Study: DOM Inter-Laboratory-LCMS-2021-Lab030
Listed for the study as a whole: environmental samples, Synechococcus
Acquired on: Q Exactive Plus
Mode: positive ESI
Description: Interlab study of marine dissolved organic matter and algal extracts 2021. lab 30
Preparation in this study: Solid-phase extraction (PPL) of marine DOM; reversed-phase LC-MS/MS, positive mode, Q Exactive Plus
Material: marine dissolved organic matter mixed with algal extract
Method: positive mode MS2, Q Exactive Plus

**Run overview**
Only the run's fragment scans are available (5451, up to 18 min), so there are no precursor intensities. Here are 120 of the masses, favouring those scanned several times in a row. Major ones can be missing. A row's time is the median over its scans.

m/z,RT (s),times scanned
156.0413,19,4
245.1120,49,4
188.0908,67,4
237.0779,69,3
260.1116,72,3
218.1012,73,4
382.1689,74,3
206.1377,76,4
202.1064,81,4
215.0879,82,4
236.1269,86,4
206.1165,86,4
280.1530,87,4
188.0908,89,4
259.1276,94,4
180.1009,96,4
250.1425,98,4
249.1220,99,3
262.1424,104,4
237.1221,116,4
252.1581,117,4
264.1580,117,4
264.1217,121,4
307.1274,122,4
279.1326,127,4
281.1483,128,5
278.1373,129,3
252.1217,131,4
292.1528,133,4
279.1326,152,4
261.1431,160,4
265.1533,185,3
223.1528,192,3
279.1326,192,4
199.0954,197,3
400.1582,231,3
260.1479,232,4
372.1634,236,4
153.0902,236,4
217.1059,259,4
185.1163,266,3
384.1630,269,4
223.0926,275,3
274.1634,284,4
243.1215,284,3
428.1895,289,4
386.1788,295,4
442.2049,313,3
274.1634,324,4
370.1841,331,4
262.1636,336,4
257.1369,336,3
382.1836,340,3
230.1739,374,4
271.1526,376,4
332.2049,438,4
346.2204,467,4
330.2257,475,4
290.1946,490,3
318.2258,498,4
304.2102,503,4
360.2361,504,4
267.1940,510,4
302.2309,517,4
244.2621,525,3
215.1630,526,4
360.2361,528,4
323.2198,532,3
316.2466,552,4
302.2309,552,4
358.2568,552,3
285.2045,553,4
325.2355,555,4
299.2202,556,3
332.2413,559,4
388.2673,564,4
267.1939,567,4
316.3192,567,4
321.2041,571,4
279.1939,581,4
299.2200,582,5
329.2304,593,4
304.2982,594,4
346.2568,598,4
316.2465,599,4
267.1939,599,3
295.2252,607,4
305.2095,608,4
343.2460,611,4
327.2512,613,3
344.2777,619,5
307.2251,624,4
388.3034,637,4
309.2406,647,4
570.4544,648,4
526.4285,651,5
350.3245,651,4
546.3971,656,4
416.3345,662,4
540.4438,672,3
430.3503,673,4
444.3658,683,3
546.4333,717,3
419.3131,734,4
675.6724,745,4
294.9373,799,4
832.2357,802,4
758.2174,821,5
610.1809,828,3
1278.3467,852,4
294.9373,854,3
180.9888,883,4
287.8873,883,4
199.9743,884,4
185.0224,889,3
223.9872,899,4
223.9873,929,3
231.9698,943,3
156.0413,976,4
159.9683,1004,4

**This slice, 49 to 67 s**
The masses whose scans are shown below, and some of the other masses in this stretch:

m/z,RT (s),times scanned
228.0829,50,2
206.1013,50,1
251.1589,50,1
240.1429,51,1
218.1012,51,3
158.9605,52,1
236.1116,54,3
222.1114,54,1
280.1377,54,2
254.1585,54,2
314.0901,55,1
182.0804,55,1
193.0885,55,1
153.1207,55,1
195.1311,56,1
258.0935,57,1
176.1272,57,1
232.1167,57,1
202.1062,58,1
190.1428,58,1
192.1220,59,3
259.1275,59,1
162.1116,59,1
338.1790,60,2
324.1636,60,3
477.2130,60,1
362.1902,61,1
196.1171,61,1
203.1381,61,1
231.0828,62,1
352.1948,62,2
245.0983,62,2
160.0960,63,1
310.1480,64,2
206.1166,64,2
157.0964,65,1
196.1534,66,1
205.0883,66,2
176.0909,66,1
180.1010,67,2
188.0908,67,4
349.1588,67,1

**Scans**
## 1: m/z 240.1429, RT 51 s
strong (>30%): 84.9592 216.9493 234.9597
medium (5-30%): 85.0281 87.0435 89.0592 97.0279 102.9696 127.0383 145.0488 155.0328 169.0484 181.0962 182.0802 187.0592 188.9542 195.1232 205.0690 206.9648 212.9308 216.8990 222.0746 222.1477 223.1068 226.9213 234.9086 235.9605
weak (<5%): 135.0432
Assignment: Ion formula probably C9H22NO6+. This spectrum alone may not be enough to confirm it.

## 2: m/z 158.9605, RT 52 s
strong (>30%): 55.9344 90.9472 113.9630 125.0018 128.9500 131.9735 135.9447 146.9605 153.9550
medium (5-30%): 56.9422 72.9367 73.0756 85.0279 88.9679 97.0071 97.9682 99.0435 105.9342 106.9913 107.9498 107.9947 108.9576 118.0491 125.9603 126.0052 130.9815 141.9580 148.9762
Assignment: Reads as inorganic or metal-containing ion. (p = 0.80)

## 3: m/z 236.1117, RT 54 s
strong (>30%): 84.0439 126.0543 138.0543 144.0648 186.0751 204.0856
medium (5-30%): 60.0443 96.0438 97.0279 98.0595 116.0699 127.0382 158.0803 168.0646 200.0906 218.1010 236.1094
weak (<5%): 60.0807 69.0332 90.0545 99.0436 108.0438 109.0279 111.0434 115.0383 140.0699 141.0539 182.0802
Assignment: Likely Methyl 2-acetamido-2-deoxy-glucopyranoside, COC1OC(CO)C(O)C(O)C1NC(C)=O or a close isomer (C9H17NO6, [M+H]+). (p = 0.82). Likely class: Organooxygen compounds.
Peak assignments: 236.1094: C9H18NO6+ (precursor); 218.1010: C9H16NO5+ (H2O lost); 204.0856: C8H14NO5+ (CH4O lost); 200.0906: C9H14NO4+ (2 H2O lost); 186.0751: C8H12NO4+; 168.0646: C8H10NO3+; 158.0803: C7H12NO3+ (C2H6O3 lost); 144.0648: C6H10NO3+ (C3H8O3 lost); 141.0539: C7H9O3+; 140.0699: C7H10NO2+; 138.0543: C7H8NO2+; 127.0382: C6H7O3+; 126.0543: C6H8NO2+; 116.0699: C5H10NO2+; 111.0434: C6H7O2+; 98.0595: C5H8NO+; 97.0279: C5H5O2+; 96.0438: C5H6NO+; 84.0439: C4H6NO+; 60.0807: C3H10N+; 60.0443: C2H6NO+
Candidates for C9H17NO6 [M+H]+, with the chance of each: Methyl 2-acetamido-2-deoxy-glucopyranoside, COC1OC(CO)C(O)C(O)C1NC(C)=O: 0.29; COC1OC(CO)C(O)C(NC(C)=O)C1O: 0.04; COC1OC(C(O)CO)C(O)C1NC(C)=O: 0.03; none of these: 0.64

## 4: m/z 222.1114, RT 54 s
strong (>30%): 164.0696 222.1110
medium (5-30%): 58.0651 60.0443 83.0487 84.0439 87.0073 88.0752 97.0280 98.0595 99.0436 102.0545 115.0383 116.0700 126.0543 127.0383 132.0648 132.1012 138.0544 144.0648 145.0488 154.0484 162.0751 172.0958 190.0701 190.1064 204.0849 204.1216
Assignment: Ion formula probably C12H16NO3+. (p = 0.51).
Peak assignments: 222.1110: C12H16NO3+ (precursor); 172.0958: C8H14NO3+ (C4H2 lost); 164.0696: C9H10NO2+ (C3H6O lost); 154.0484: C7H8NO3+ (C5H8 lost); 144.0648: C6H10NO3+ (C6H6 lost); 138.0544: C7H8NO2+ (C5H8O lost); 132.0648: C5H10NO3+ (C7H6 lost); 127.0383: C6H7O3+ (C6H9N lost); 126.0543: C6H8NO2+ (C6H8O lost); 116.0700: C5H10NO2+; 115.0383: C5H7O3+; 102.0545: C4H8NO2+; 99.0436: C5H7O2+; 98.0595: C5H8NO+; 97.0280: C5H5O2+; 88.0752: C4H10NO+; 87.0073: C3H3O3+; 84.0439: C4H6NO+; 83.0487: C5H7O+; 60.0443: C2H6NO+; 58.0651: C3H8N+

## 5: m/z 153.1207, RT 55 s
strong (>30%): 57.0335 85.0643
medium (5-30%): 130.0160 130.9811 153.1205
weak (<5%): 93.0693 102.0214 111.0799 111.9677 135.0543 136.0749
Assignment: Not annotated.

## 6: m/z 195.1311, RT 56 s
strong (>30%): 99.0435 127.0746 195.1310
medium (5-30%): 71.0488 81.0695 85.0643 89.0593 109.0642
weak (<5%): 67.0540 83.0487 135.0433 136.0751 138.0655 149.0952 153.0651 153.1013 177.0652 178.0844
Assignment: Not annotated.

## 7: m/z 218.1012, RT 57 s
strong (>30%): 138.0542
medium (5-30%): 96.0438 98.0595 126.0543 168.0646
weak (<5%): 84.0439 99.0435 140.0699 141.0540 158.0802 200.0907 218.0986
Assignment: Appears at about the same time as scan 3, and the two masses fit one molecule, C9H17NO6, as [M+H]+ there and [M+H-H2O]+ here. Going by this scan only: [M+H-H2O]+ of C9H17NO6; a weak lead is COC1C(CO)OC(O)C(NC(C)=O)C1O or something close to it. (p = 0.50). Likely class: Organooxygen compounds.
Peak assignments: 218.0986: C9H16NO5+ (precursor); 168.0646: C8H10NO3+; 138.0542: C7H8NO2+; 126.0543: C6H8NO2+ (C3H8O3 lost); 98.0595: C5H8NO+; 96.0438: C5H6NO+
Candidates for C9H17NO6 [M+H-H2O]+, with the chance of each: COC1C(CO)OC(O)C(NC(C)=O)C1O: 0.16; COC1C(O)C(CO)OC(O)C1NC(C)=O: 0.16; COCC1OC(O)C(NC(C)=O)C(O)C1O: 0.09; Methyl 2-acetamido-2-deoxy-glucopyranoside, COC1OC(CO)C(O)C(O)C1NC(C)=O: 0.07; none of these: 0.52

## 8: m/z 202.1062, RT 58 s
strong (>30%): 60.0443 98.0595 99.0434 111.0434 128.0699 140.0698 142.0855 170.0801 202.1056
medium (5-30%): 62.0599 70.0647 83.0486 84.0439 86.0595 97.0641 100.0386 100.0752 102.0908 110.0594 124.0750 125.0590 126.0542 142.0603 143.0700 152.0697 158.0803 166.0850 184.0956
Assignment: The ion is C9H16NO4+. (p = 1.00).
Peak assignments: 202.1056: C9H16NO4+ (precursor); 184.0956: C9H14NO3+ (H2O lost); 170.0801: C8H12NO3+ (CH4O lost); 166.0850: C9H12NO2+ (2 H2O lost); 158.0803: C7H12NO3+ (C2H4O lost); 152.0697: C8H10NO2+; 143.0700: C7H11O3+ (C2H5NO lost); 142.0855: C7H12NO2+ (C2H4O2 lost); 140.0698: C7H10NO2+ (C2H6O2 lost); 128.0699: C6H10NO2+ (C3H6O2 lost); 126.0542: C6H8NO2+ (C3H8O2 lost); 125.0590: C7H9O2+ (C2H7NO2 lost); 124.0750: C7H10NO+ (C2H6O3 lost); 111.0434: C6H7O2+ (C3H9NO2 lost); 110.0594: C6H8NO+ (C3H8O3 lost); 102.0908: C5H12NO+; 100.0752: C5H10NO+; 100.0386: C4H6NO2+; 99.0434: C5H7O2+; 98.0595: C5H8NO+; 97.0641: C6H9O+; 86.0595: C4H8NO+; 84.0439: C4H6NO+; 83.0486: C5H7O+; 70.0647: C4H8N+; 62.0599: C2H8NO+; 60.0443: C2H6NO+

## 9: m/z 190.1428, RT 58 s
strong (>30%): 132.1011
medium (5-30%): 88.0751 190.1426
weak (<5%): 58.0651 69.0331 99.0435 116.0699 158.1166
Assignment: C9H20NO3+; most likely C9H19NO3 as [M+H]+. No structure assigned. (p = 0.94).
Peak assignments: 190.1426: C9H20NO3+ (precursor); 158.1166: C8H16NO2+ (CH4O lost); 132.1011: C6H14NO2+ (C3H6O lost); 116.0699: C5H10NO2+ (C4H10O lost); 88.0751: C4H10NO+; 69.0331: C4H5O+
Candidates for C9H19NO3 [M+H]+, with the chance of each: 4-[bis(2-hydroxyethyl)amino]pentan-2-one, CC(=O)CC(C)N(CCO)CCO: 0.06; 4-(dimethylamino)-6-methoxy-2-methyloxan-3-ol, COC1CC(N(C)C)C(O)C(C)O1: 0.05; none of these: 0.89

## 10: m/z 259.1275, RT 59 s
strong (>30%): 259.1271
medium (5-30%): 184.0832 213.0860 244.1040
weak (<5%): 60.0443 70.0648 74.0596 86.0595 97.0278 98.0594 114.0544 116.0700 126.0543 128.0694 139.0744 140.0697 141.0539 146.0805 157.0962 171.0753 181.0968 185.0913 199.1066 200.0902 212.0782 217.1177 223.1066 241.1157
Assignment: C11H19N2O5+; most likely C11H18N2O5 as [M+H]+. No structure assigned. (p = 0.94).
Peak assignments: 259.1271: C11H19N2O5+ (precursor); 244.1040: C10H16N2O5+•; 223.1066: C11H15N2O3+ (2 H2O lost); 217.1177: C9H17N2O4+ (C2H2O lost); 213.0860: C9H13N2O4+ (C2H6O lost); 212.0782: C9H12N2O4+•; 200.0902: C9H14NO4+ (C2H5NO lost); 199.1066: C9H15N2O3+ (C2H4O2 lost); 185.0913: C8H13N2O3+ (C3H6O2 lost); 184.0832: C8H12N2O3+•; 181.0968: C9H13N2O2+ (C2H6O3 lost); 171.0753: C7H11N2O3+ (C4H8O2 lost); 157.0962: C7H13N2O2+; 146.0805: C6H12NO3+; 141.0539: C7H9O3+; 140.0697: C7H10NO2+; 139.0744: C8H11O2+; 128.0694: C6H10NO2+; 126.0543: C6H8NO2+; 116.0700: C5H10NO2+; 114.0544: C5H8NO2+; 98.0594: C5H8NO+; 97.0278: C5H5O2+; 86.0595: C4H8NO+; 74.0596: C3H8NO+; 70.0648: C4H8N+; 60.0443: C2H6NO+

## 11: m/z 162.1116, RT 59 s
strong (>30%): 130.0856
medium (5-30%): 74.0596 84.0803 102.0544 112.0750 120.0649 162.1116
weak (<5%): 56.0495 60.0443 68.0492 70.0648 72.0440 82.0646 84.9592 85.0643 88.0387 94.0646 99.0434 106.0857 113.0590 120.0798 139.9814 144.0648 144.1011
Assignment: The ion is C7H16NO3+. (p = 1.00).
Peak assignments: 162.1116: C7H16NO3+ (precursor); 130.0856: C6H12NO2+ (CH4O lost); 120.0649: C4H10NO3+ (C3H6 lost); 112.0750: C6H10NO+; 106.0857: C4H12NO2+ (C3H4O lost); 102.0544: C4H8NO2+ (C3H8O lost); 85.0643: C5H9O+ (C2H7NO2 lost); 84.0803: C5H10N+ (C2H6O3 lost); 74.0596: C3H8NO+ (C4H8O2 lost); 60.0443: C2H6NO+

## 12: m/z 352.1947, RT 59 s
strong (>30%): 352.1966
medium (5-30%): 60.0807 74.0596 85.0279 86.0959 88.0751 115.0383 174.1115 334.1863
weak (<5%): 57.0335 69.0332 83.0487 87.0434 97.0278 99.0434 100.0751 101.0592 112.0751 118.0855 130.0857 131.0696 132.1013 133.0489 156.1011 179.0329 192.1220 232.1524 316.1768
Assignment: The ion is C15H30NO8+. (p = 1.00).
Peak assignments: 352.1966: C15H30NO8+ (precursor); 232.1524: C11H22NO4+; 192.1220: C8H18NO4+; 179.0329: C9H7O4+; 174.1115: C8H16NO3+; 156.1011: C8H14NO2+; 133.0489: C5H9O4+; 132.1013: C6H14NO2+; 131.0696: C6H11O3+; 130.0857: C6H12NO2+; 118.0855: C5H12NO2+; 115.0383: C5H7O3+; 112.0751: C6H10NO+; 101.0592: C5H9O2+; 100.0751: C5H10NO+; 99.0434: C5H7O2+; 97.0278: C5H5O2+; 88.0751: C4H10NO+; 87.0434: C4H7O2+; 86.0959: C5H12N+; 85.0279: C4H5O2+; 83.0487: C5H7O+; 74.0596: C3H8NO+; 69.0332: C4H5O+; 60.0807: C3H10N+; 57.0335: C3H5O+

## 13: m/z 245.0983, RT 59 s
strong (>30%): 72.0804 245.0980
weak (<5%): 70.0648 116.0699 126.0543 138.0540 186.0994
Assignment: Unknown.

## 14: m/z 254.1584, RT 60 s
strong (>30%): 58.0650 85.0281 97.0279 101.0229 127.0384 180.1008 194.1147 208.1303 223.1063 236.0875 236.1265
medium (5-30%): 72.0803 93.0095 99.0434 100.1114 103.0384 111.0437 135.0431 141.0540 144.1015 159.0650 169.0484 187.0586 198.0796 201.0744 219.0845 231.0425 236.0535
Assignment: Ion formula probably C10H24NO6+. (p = 0.53).
Peak assignments: 159.0650: C7H11O4+; 144.1015: C7H14NO2+; 141.0540: C7H9O3+; 135.0431: C8H7O2+; 127.0384: C6H7O3+; 111.0437: C6H7O2+; 103.0384: C4H7O3+; 101.0229: C4H5O3+; 100.1114: C6H14N+; 99.0434: C5H7O2+; 97.0279: C5H5O2+; 85.0281: C4H5O2+; 72.0803: C4H10N+; 58.0650: C3H8N+

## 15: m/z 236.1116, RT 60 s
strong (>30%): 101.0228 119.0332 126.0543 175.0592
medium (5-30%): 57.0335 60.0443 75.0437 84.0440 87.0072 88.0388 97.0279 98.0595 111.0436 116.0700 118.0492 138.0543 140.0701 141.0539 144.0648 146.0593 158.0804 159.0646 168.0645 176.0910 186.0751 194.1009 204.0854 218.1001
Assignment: [M+H]+ of C9H17NO6; a weak lead is Methyl 2-acetamido-2-deoxy-glucopyranoside, COC1OC(CO)C(O)C(O)C1NC(C)=O or something close to it. (p = 0.53). Likely class: Organooxygen compounds.
Peak assignments: 218.1001: C9H16NO5+ (H2O lost); 204.0854: C8H14NO5+ (CH4O lost); 194.1009: C7H16NO5+ (C2H2O lost); 186.0751: C8H12NO4+; 176.0910: C7H14NO4+ (C2H4O2 lost); 175.0592: C7H11O5+ (C2H7NO lost); 168.0645: C8H10NO3+; 159.0646: C7H11O4+ (C2H7NO2 lost); 158.0804: C7H12NO3+ (C2H6O3 lost); 146.0593: C9H8NO+; 144.0648: C6H10NO3+ (C3H8O3 lost); 141.0539: C7H9O3+; 140.0701: C7H10NO2+; 138.0543: C7H8NO2+; 126.0543: C6H8NO2+; 119.0332: C4H7O4+; 118.0492: C4H8NO3+; 116.0700: C5H10NO2+; 111.0436: C6H7O2+; 101.0228: C4H5O3+; 98.0595: C5H8NO+; 97.0279: C5H5O2+; 88.0388: C3H6NO2+; 87.0072: C3H3O3+; 84.0440: C4H6NO+; 75.0437: C3H7O2+; 60.0443: C2H6NO+; 57.0335: C3H5O+

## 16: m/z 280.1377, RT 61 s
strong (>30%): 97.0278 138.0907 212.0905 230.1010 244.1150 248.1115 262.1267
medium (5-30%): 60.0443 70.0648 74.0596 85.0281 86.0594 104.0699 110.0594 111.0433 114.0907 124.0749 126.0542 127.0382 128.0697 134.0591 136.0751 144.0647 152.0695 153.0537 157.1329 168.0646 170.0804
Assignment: C11H22NO7+; most likely C11H21NO7 as [M+H]+. No structure assigned. (p = 0.92). Likely class: Organooxygen compounds.
Peak assignments: 262.1267: C11H20NO6+ (H2O lost); 248.1115: C10H18NO6+ (CH4O lost); 230.1010: C10H16NO5+; 212.0905: C10H14NO4+; 170.0804: C8H12NO3+; 168.0646: C8H10NO3+; 153.0537: C8H9O3+; 152.0695: C8H10NO2+; 144.0647: C6H10NO3+; 138.0907: C8H12NO+; 136.0751: C8H10NO+; 134.0591: C8H8NO+; 128.0697: C6H10NO2+; 127.0382: C6H7O3+; 126.0542: C6H8NO2+; 124.0749: C7H10NO+; 114.0907: C6H12NO+; 111.0433: C6H7O2+; 110.0594: C6H8NO+; 104.0699: C4H10NO2+; 97.0278: C5H5O2+; 86.0594: C4H8NO+; 85.0281: C4H5O2+; 74.0596: C3H8NO+; 70.0648: C4H8N+; 60.0443: C2H6NO+

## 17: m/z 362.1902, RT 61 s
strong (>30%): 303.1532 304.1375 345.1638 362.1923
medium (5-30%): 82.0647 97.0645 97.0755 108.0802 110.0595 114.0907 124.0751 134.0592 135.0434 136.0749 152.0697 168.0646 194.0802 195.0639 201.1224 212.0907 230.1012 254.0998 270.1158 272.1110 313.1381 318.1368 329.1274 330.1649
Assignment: The ion is C15H28N3O7+. (p = 0.96).
Peak assignments: 362.1923: C15H28N3O7+ (precursor); 345.1638: C15H25N2O7+ (NH3 lost); 330.1649: C14H24N3O6+ (CH4O lost); 313.1381: C14H21N2O6+; 304.1375: C13H22NO7+ (C2H6N2 lost); 303.1532: C13H23N2O6+ (C2H5NO lost); 272.1110: C12H18NO6+ (C3H10N2O lost); 230.1012: C10H16NO5+; 212.0907: C10H14NO4+; 201.1224: C9H17N2O3+; 195.0639: C10H11O4+; 194.0802: C10H12NO3+; 168.0646: C8H10NO3+; 152.0697: C8H10NO2+; 136.0749: C8H10NO+; 135.0434: C8H7O2+; 134.0592: C8H8NO+; 124.0751: C7H10NO+; 114.0907: C6H12NO+; 110.0595: C6H8NO+; 108.0802: C7H10N+; 97.0755: C5H9N2+; 97.0645: C6H9O+; 82.0647: C5H8N+

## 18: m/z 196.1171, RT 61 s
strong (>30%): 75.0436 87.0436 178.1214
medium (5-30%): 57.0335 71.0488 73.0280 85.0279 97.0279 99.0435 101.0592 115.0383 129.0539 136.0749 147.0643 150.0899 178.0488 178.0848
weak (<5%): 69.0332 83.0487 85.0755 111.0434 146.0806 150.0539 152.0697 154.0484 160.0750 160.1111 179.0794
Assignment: C7H18NO5+; most likely C7H14O5 as [M+NH4]+. No structure assigned. (p = 0.97). Likely class: Organooxygen compounds.
Peak assignments: 147.0643: C6H11O4+; 129.0539: C6H9O3+; 115.0383: C5H7O3+; 111.0434: C6H7O2+; 101.0592: C5H9O2+; 99.0435: C5H7O2+; 97.0279: C5H5O2+; 87.0436: C4H7O2+; 85.0279: C4H5O2+; 83.0487: C5H7O+; 75.0436: C3H7O2+; 73.0280: C3H5O2+; 71.0488: C4H7O+; 69.0332: C4H5O+; 57.0335: C3H5O+

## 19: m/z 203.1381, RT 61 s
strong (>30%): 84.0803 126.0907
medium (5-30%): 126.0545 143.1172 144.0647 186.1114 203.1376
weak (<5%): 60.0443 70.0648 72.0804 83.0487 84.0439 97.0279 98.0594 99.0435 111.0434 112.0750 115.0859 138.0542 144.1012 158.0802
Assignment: The ion is C9H19N2O3+. (p = 1.00).
Peak assignments: 203.1376: C9H19N2O3+ (precursor); 186.1114: C9H16NO3+ (NH3 lost); 144.1012: C7H14NO2+ (C2H5NO lost); 144.0647: C6H10NO3+ (C3H9N lost); 143.1172: C7H15N2O+ (C2H4O2 lost); 126.0907: C7H12NO+ (C2H7NO2 lost); 126.0545: C6H8NO2+; 84.0803: C5H10N+

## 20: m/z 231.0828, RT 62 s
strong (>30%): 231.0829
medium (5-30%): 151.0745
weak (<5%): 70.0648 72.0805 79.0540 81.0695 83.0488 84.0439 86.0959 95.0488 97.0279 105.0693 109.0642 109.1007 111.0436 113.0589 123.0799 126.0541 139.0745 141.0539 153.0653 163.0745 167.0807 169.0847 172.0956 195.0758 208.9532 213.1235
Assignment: Low-mass fragments fit 167.0807 C8H11N2O2+, 153.0653 C7H9N2O2+, 126.0541 C6H8NO2+, 105.0693 C8H9+, 95.0488 C6H7O+, 81.0695 C6H9+, 79.0540 C6H7+.

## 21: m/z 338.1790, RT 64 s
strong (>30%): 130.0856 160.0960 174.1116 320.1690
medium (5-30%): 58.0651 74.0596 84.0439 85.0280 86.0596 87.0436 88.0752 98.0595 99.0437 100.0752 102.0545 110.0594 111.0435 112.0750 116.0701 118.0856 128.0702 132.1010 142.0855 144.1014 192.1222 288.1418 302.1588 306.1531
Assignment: The ion is C14H28NO8+. (p = 0.99).
Peak assignments: 320.1690: C14H26NO7+ (H2O lost); 306.1531: C13H24NO7+ (CH4O lost); 302.1588: C14H24NO6+ (2 H2O lost); 288.1418: C13H22NO6+; 192.1222: C8H18NO4+; 174.1116: C8H16NO3+; 160.0960: C7H14NO3+; 144.1014: C7H14NO2+; 142.0855: C7H12NO2+; 132.1010: C6H14NO2+; 130.0856: C6H12NO2+; 128.0702: C6H10NO2+; 118.0856: C5H12NO2+; 116.0701: C5H10NO2+; 112.0750: C6H10NO+; 111.0435: C6H7O2+; 110.0594: C6H8NO+; 102.0545: C4H8NO2+; 100.0752: C5H10NO+; 99.0437: C5H7O2+; 98.0595: C5H8NO+; 88.0752: C4H10NO+; 87.0436: C4H7O2+; 86.0596: C4H8NO+; 85.0280: C4H5O2+; 84.0439: C4H6NO+; 74.0596: C3H8NO+; 58.0651: C3H8N+

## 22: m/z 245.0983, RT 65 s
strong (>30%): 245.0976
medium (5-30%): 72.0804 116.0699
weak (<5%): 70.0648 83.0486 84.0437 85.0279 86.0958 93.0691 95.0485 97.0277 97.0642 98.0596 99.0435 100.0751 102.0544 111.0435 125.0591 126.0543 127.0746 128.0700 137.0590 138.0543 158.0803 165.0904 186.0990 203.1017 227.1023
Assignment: Low-mass fragments fit 138.0543 C7H8NO2+, 128.0700 C6H10NO2+, 126.0543 C6H8NO2+, 116.0699 C5H10NO2+, 100.0751 C5H10NO+, 95.0485 C6H7O+, 93.0691 C7H9+, 86.0958 C5H12N+, 84.0437 C4H6NO+, 83.0486 C5H7O+. Often a marker: 86.0958 (leucine or isoleucine immonium), 84.0437 (glutamate or glutamine fragment); isomers are possible.

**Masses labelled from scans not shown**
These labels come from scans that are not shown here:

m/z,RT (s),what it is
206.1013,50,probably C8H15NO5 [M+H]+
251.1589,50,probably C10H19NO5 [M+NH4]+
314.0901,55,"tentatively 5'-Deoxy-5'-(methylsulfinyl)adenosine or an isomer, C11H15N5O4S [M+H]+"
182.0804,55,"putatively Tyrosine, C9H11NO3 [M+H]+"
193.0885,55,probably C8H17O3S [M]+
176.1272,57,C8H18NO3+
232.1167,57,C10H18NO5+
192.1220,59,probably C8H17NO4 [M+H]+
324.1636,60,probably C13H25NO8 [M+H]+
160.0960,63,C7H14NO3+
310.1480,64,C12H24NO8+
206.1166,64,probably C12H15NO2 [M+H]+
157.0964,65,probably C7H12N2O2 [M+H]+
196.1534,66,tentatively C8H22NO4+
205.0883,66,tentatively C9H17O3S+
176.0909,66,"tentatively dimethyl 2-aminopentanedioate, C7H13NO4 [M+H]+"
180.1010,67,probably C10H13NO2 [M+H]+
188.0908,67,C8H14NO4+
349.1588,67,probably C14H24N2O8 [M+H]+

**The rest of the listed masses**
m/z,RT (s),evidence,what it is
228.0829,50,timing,probably [M+Na]+ of the molecule that gives 206.1013 (C8H15NO5)
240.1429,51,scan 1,tentatively C9H22NO6+
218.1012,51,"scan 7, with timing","tentatively COC1C(CO)OC(O)C(NC(C)=O)C1O or an isomer, C9H17NO6 [M+H-H2O]+, though it may just be [M+H-H2O]+ of the molecule that gives 236.1116 (likely Methyl 2-acetamido-2-deoxy-glucopyranoside or an isomer)"
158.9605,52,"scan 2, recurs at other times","probably an inorganic or metal-containing ion (perhaps background, or a peak's tail)"
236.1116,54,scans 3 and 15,"likely Methyl 2-acetamido-2-deoxy-glucopyranoside or an isomer, C9H17NO6 [M+H]+"
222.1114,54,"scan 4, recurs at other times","tentatively C12H16NO3+ (perhaps background, or a peak's tail)"
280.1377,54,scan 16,probably C11H21NO7 [M+H]+
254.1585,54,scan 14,tentatively C10H24NO6+
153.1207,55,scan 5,not assigned
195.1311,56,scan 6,not assigned
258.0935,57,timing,probably [M+Na]+ of the molecule that gives 236.1116 (likely Methyl 2-acetamido-2-deoxy-glucopyranoside or an isomer)
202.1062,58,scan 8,C9H16NO4+
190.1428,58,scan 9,probably C9H19NO3 [M+H]+
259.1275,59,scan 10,probably C11H18N2O5 [M+H]+
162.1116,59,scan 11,C7H16NO3+
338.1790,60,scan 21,C14H28NO8+
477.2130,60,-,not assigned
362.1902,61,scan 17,C15H28N3O7+
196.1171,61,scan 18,probably C7H14O5 [M+NH4]+
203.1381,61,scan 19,C9H19N2O3+
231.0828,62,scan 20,not assigned
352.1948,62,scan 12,C15H30NO8+
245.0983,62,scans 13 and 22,not assigned

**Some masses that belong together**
- At 50 s, 2 masses probably come from one molecule, C8H15NO5: 206.1013 [M+H]+ and 228.0829 [M+Na]+.
- At 54 s, 2 masses probably come from one molecule, likely Methyl 2-acetamido-2-deoxy-glucopyranoside or an isomer (C9H17NO6): 236.1116 [M+H]+ and 258.0935 [M+Na]+.